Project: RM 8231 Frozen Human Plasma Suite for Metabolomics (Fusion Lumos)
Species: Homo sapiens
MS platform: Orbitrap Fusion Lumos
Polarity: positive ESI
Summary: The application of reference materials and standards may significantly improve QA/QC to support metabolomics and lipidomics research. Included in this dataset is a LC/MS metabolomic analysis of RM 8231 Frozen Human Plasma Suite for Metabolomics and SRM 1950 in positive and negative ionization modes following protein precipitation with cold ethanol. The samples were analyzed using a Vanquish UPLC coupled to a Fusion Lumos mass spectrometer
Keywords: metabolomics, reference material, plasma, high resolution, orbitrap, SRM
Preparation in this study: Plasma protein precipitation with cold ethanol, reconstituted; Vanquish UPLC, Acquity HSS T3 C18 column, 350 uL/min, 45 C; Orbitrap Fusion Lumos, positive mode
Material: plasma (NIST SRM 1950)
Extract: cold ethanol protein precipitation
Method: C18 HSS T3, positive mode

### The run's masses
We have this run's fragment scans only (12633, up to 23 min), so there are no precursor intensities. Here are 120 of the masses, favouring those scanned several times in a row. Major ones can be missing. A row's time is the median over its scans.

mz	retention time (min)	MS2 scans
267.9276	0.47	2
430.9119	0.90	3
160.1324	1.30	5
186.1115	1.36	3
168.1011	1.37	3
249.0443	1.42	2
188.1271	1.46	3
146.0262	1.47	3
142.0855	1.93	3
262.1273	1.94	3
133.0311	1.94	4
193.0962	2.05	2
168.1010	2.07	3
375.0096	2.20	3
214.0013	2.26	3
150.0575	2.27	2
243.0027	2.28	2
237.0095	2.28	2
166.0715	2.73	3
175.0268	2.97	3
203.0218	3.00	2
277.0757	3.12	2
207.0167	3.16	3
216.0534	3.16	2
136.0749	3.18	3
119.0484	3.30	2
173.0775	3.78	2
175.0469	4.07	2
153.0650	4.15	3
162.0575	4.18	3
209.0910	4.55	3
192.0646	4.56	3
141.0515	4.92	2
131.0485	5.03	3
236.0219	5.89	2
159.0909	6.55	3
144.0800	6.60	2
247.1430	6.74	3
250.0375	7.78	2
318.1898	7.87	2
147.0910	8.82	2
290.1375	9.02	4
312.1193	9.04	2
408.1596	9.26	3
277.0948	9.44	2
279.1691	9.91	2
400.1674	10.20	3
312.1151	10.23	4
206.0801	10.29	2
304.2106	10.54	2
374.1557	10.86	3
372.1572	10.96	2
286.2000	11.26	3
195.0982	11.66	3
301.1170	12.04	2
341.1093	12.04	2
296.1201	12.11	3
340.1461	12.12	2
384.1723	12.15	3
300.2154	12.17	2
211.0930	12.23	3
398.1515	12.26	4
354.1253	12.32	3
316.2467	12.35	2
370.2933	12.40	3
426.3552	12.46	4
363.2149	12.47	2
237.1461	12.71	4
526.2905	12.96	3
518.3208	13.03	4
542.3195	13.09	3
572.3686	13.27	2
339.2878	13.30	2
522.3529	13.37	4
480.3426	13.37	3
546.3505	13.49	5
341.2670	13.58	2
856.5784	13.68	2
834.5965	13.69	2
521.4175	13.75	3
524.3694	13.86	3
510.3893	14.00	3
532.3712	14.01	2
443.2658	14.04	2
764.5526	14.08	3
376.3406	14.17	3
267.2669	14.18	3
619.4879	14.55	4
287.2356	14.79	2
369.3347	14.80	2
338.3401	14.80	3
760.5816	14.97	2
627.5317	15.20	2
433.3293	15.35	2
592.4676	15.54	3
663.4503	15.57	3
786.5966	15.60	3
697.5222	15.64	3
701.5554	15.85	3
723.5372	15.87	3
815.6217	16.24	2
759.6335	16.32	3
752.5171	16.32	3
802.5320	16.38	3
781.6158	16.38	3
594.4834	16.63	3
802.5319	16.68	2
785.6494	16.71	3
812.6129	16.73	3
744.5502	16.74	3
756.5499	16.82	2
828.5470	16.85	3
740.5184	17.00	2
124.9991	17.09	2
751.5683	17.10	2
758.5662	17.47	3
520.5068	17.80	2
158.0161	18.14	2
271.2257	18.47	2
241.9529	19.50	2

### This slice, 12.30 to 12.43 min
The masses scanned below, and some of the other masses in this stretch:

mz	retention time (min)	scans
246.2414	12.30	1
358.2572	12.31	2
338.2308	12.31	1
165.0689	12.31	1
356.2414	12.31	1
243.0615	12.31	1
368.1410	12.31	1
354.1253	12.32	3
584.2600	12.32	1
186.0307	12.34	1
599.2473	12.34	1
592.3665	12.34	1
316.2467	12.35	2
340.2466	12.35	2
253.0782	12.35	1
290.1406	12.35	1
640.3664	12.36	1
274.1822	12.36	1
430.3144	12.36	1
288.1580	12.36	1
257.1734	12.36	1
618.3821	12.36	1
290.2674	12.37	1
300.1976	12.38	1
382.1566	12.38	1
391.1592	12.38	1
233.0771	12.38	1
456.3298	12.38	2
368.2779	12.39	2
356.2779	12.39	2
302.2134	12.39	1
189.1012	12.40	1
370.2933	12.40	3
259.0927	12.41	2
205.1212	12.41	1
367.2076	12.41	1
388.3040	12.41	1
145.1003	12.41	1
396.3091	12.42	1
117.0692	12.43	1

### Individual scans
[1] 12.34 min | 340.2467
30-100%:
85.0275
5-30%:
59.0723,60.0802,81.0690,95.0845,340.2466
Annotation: [M+H]+ of CAR 12:2, C19H33NO4 (rule-based lipid annotation).
Annotated peaks: 340.2466 = C19H34NO4+ precursor; 95.0845 = C7H11+; 85.0275 = C4H5O2+; 81.0690 = C6H9+; 60.0802 = C3H10N+

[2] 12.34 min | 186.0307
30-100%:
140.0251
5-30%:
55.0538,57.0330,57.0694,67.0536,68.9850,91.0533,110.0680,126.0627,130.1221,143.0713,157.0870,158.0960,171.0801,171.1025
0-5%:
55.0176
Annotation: Likely formula C8H8ClNO2 ([M+H]+, ion C8H9ClNO2+). (p = 0.73).
Annotated peaks: 140.0251 = C7H7ClN+ (CH2O2 lost); 91.0533 = C7H7+ (CH2ClNO2 lost); 67.0536 = C5H7+ (C3H2ClNO2 lost); 57.0330 = C3H5O+ (C5H4ClNO lost); 55.0538 = C4H7+ (C4H2ClNO2 lost); 55.0176 = C3H3O+ (C5H6ClNO lost)

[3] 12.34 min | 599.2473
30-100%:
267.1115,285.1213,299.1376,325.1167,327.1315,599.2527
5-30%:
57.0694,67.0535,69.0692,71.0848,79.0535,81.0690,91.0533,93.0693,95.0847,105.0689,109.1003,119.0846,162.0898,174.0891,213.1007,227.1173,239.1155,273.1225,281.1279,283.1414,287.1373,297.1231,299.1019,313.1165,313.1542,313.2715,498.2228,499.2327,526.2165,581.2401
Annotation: Likely formula C33H34N4O7 ([M+H]+, ion C33H35N4O7+). A better scan would help confirm this. (p = 0.77).
Annotated peaks: 498.2228 = C31H32NO5+ (C2H3N3O2 lost); 327.1315 = C18H19N2O4+; 325.1167 = C18H17N2O4+; 313.1542 = C21H19N3+•; 313.1165 = C17H17N2O4+; 299.1376 = C17H19N2O3+; 297.1231 = C20H15N3+•; 287.1373 = C16H19N2O3+; 285.1213 = C16H17N2O3+; 283.1414 = C17H19N2O2+; 267.1115 = C16H15N2O2+; 239.1155 = C15H15N2O+; 213.1007 = C13H13N2O+; 174.0891 = C11H12NO+; 162.0898 = C10H12NO+; 119.0846 = C9H11+; 109.1003 = C8H13+; 105.0689 = C8H9+; 95.0847 = C7H11+; 93.0693 = C7H9+; 91.0533 = C7H7+; 81.0690 = C6H9+; 79.0535 = C6H7+; 71.0848 = C5H11+; 69.0692 = C5H9+; 67.0535 = C5H7+; 57.0694 = C4H9+

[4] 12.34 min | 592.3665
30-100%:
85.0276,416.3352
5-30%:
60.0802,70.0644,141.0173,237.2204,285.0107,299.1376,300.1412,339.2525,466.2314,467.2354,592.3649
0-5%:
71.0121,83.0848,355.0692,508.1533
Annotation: Likely formula C29H53NO11 ([M+H]+, ion C29H54NO11+). (p = 0.81). Class: Fatty Acyls.
Candidates for C29H53NO11 [M+H]+, with the chance of each: C[N+](C)(C)CC(CC(=O)[O-])OC(=O)CCCCCCCCCCCCCCCOC1OC(C(=O)O)C(O)C(O)C1O (in silico), p=0.17; something else, p=0.83
Annotated peaks: 592.3649 = C29H54NO11+ precursor; 416.3352 = C23H46NO5+ (C6H8O6 lost); 300.1412 = C14H22NO6+; 237.2204 = C16H29O+; 141.0173 = C6H5O4+; 85.0276 = C4H5O2+; 83.0848 = C6H11+; 71.0121 = C3H3O2+; 70.0644 = C4H8N+; 60.0802 = C3H10N+

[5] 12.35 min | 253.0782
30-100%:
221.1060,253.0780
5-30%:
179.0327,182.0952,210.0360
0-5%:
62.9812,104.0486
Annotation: Likely formula C15H12N2S ([M+H]+, ion C15H13N2S+). (p = 0.82).
Annotated peaks: 253.0780 = C15H13N2S+ precursor; 221.1060 = C15H13N2+ (S lost); 210.0360 = C13H8NS+ (C2H5N lost); 182.0952 = C13H12N+ (C2HNS lost); 104.0486 = C7H6N+ (C8H7NS lost)

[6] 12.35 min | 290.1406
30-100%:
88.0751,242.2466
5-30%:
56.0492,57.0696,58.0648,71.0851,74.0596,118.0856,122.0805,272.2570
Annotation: Likely formula C13H23NO4S ([M+H]+, ion C13H24NO4S+). (p = 0.91). Class: Carboxylic acids and derivatives. A better scan would help confirm this.
Candidates for C13H23NO4S [M+H]+, with the chance of each: COC(=O)CCCCCCCC1NC(C(=O)O)CS1 (in silico), p=0.17; something else, p=0.83
Annotated peaks: 122.0805 = C4H12NO3+ (C9H12OS lost); 118.0856 = C5H12NO2+ (C8H12O2S lost); 88.0751 = C4H10NO+; 74.0596 = C3H8NO+; 71.0851 = C5H11+; 58.0648 = C3H8N+; 57.0696 = C4H9+; 56.0492 = C3H6N+

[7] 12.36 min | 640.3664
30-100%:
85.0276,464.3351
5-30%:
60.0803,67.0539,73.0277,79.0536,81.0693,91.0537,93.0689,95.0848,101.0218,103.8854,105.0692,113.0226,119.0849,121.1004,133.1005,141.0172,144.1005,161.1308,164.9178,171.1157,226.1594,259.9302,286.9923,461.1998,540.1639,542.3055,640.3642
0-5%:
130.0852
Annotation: Likely formula C31H55NO11 ([M+Na]+, ion C31H55NNaO11+). Another ion of the same compound would help confirm this. (p = 0.75).
Annotated peaks: 640.3642 = C31H55NNaO11+ precursor; 464.3351 = C27H46NO5+ (C4H9NaO6 lost); 461.1998 = C21H33O11+ (C10H22NNa lost); 171.1157 = C13H15+; 161.1308 = C12H17+; 144.1005 = C7H14NO2+; 141.0172 = C6H5O4+; 133.1005 = C10H13+; 130.0852 = C6H12NO2+; 121.1004 = C9H13+; 119.0849 = C9H11+; 113.0226 = C5H5O3+; 105.0692 = C8H9+; 101.0218 = C4H5O3+; 95.0848 = C7H11+; 93.0689 = C7H9+; 91.0537 = C7H7+; 85.0276 = C4H5O2+; 81.0693 = C6H9+; 79.0536 = C6H7+; 73.0277 = C3H5O2+; 67.0539 = C5H7+; 60.0803 = C3H10N+

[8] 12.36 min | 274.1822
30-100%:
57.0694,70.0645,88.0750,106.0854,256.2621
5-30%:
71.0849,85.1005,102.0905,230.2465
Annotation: Candidate ion formulas, none certain: C14H28NO2S+, score 0.74. The first would be C14H27NO2S as [M+H]+. Assuming C14H28NO2S+: fragments: 106.0854 C4H12NO2+, 102.0905 C5H12NO+, 88.0750 C4H10NO+, 85.1005 C6H13+, 71.0849 C5H11+, 70.0645 C4H8N+, 57.0694 C4H9+.

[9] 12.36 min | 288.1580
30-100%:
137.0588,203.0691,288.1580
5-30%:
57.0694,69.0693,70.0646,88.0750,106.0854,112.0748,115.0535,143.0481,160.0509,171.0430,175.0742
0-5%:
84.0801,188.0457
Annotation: Tentatively Feruperin, COc1cc(C=CC=CC(=O)N2CCCCC2)ccc1O (C17H21NO3, [M+H]+). (p = 0.61).
Candidates for C17H21NO3 [M+H]+, with the chance of each: Feruperin, COc1cc(C=CC=CC(=O)N2CCCCC2)ccc1O, p=0.61; COc1ccc(C=CC=CC(=O)N2CCCCC2)cc1O (in silico), p=0.03; something else, p=0.36
Annotated peaks: 288.1580 = C17H22NO3+ precursor; 203.0691 = C12H11O3+ (C5H11N lost); 175.0742 = C11H11O2+ (C6H11NO lost); 171.0430 = C11H7O2+ (C6H15NO lost); 143.0481 = C10H7O+ (C7H15NO2 lost); 137.0588 = C8H9O2+ (C9H13NO lost); 115.0535 = C9H7+ (C8H15NO3 lost); 112.0748 = C6H10NO+ (C11H12O2 lost); 106.0854 = C4H12NO2+ (C13H10O lost); 88.0750 = C4H10NO+; 84.0801 = C5H10N+; 70.0646 = C4H8N+; 69.0693 = C5H9+; 57.0694 = C4H9+

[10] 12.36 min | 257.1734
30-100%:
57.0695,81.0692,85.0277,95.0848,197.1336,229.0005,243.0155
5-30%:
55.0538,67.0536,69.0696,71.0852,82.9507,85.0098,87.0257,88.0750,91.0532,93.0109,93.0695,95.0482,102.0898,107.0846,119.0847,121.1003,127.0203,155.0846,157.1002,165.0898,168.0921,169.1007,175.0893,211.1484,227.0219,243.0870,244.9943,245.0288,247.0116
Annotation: Small ions: 121.1003 C9H13+, 107.0846 C8H11+, 95.0848 C7H11+, 95.0482 C6H7O+, 93.0695 C7H9+, 85.0277 C4H5O2+, 81.0692 C6H9+, 71.0852 C5H11+, 69.0696 C5H9+, 67.0536 C5H7+, 57.0695 C4H9+, 55.0538 C4H7+.

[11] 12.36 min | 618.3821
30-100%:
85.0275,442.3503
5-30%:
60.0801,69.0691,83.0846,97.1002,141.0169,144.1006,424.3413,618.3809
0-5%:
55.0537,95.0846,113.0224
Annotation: Appears at about the same time as scan 7, and the two masses fit one molecule, C31H55NO11, as [M+Na]+ there and [M+H]+ here. So this ion is probably C31H56NO11+.
Annotated peaks: 618.3809 = C31H56NO11+ precursor; 442.3503 = C25H48NO5+ (C6H8O6 lost); 144.1006 = C7H14NO2+; 141.0169 = C6H5O4+; 113.0224 = C5H5O3+; 97.1002 = C7H13+; 95.0846 = C7H11+; 85.0275 = C4H5O2+; 83.0846 = C6H11+; 69.0691 = C5H9+; 60.0801 = C3H10N+; 55.0537 = C4H7+

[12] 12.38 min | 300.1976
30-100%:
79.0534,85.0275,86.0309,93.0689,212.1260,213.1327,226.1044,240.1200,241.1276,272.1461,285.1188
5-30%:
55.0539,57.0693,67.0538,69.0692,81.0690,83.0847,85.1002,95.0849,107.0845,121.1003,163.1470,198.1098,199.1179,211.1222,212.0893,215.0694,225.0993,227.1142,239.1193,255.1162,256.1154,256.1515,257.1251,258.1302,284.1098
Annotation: Composition C16H30NO2S+; not identified further. A better scan would help confirm this.

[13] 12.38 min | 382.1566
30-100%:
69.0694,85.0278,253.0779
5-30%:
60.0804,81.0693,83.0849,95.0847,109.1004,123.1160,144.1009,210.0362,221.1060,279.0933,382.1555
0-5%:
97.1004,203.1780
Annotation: Likely formula C21H23N3O2S ([M+H]+, ion C21H24N3O2S+). A better scan would help confirm this. (p = 0.90).
Annotated peaks: 382.1555 = C21H24N3O2S+ precursor; 279.0933 = C17H15N2S+ (C4H9NO2 lost); 253.0779 = C15H13N2S+ (C6H11NO2 lost); 221.1060 = C15H13N2+ (C6H11NO2S lost); 210.0362 = C13H8NS+ (C8H16N2O2 lost); 144.1009 = C7H14NO2+; 123.1160 = C9H15+; 109.1004 = C8H13+; 97.1004 = C7H13+; 95.0847 = C7H11+; 85.0278 = C4H5O2+; 83.0849 = C6H11+; 81.0693 = C6H9+; 69.0694 = C5H9+; 60.0804 = C3H10N+

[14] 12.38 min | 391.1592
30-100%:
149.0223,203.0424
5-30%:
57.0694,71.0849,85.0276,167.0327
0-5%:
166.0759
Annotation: Small ions: 85.0276 C4H5O2+, 71.0849 C5H11+, 57.0694 C4H9+.

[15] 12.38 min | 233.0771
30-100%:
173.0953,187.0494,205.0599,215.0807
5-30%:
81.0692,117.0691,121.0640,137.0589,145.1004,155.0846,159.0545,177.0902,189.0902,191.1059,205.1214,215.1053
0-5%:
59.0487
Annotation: Composition C11H14NaO4+; not identified further. Another ion of the same compound would help confirm this.

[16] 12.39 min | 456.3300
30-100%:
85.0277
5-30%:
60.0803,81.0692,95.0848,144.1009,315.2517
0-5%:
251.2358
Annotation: CAR 18:2;O2, C25H45NO6, [M+H]+; acylcarnitine by its class-specific fragments.
Annotated peaks: 315.2517 = C18H35O4+ (C7H11NO2 lost); 251.2358 = C17H31O+; 144.1009 = C7H14NO2+; 95.0848 = C7H11+; 85.0277 = C4H5O2+; 81.0692 = C6H9+; 60.0803 = C3H10N+

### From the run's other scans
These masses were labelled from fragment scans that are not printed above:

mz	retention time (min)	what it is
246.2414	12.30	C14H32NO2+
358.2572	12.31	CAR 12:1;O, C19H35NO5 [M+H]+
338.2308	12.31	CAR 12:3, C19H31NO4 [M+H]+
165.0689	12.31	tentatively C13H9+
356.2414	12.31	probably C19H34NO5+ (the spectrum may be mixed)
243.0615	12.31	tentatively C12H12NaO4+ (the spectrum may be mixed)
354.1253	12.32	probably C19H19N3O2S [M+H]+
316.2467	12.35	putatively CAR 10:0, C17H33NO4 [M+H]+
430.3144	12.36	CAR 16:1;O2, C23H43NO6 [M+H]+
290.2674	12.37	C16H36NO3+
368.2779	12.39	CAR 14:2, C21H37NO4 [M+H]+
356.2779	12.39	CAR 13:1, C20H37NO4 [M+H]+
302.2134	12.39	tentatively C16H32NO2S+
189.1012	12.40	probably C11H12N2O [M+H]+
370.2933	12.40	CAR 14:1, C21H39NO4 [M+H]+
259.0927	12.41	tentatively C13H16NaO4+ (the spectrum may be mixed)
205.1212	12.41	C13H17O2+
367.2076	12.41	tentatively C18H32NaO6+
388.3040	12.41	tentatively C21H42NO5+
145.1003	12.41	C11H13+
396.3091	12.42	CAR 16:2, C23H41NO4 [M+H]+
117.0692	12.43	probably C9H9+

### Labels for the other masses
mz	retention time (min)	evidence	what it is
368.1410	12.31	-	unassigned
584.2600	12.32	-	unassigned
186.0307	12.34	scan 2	probably C8H8ClNO2 [M+H]+
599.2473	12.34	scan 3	probably C33H34N4O7 [M+H]+
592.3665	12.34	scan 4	probably C29H53NO11 [M+H]+
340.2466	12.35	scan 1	CAR 12:2, C19H33NO4 [M+H]+
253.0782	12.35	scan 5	probably C15H12N2S [M+H]+
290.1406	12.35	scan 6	probably C13H23NO4S [M+H]+
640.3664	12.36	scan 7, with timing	probably [M+Na]+ of the molecule that gives 618.3821 (C31H55NO11)
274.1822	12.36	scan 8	unassigned
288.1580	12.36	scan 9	tentatively Feruperin, C17H21NO3 [M+H]+
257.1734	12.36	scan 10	unassigned
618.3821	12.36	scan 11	probably C31H55NO11 [M+H]+
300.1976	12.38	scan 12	probably C16H30NO2S+
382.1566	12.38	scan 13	probably C21H23N3O2S [M+H]+
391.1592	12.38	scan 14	unassigned
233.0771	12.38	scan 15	probably C11H14NaO4+
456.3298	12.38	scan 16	CAR 18:2;O2, C25H45NO6 [M+H]+

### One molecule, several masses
- At 12.36 min, 2 masses probably come from one molecule, C31H55NO11: 618.3821 [M+H]+ and 640.3664 [M+Na]+.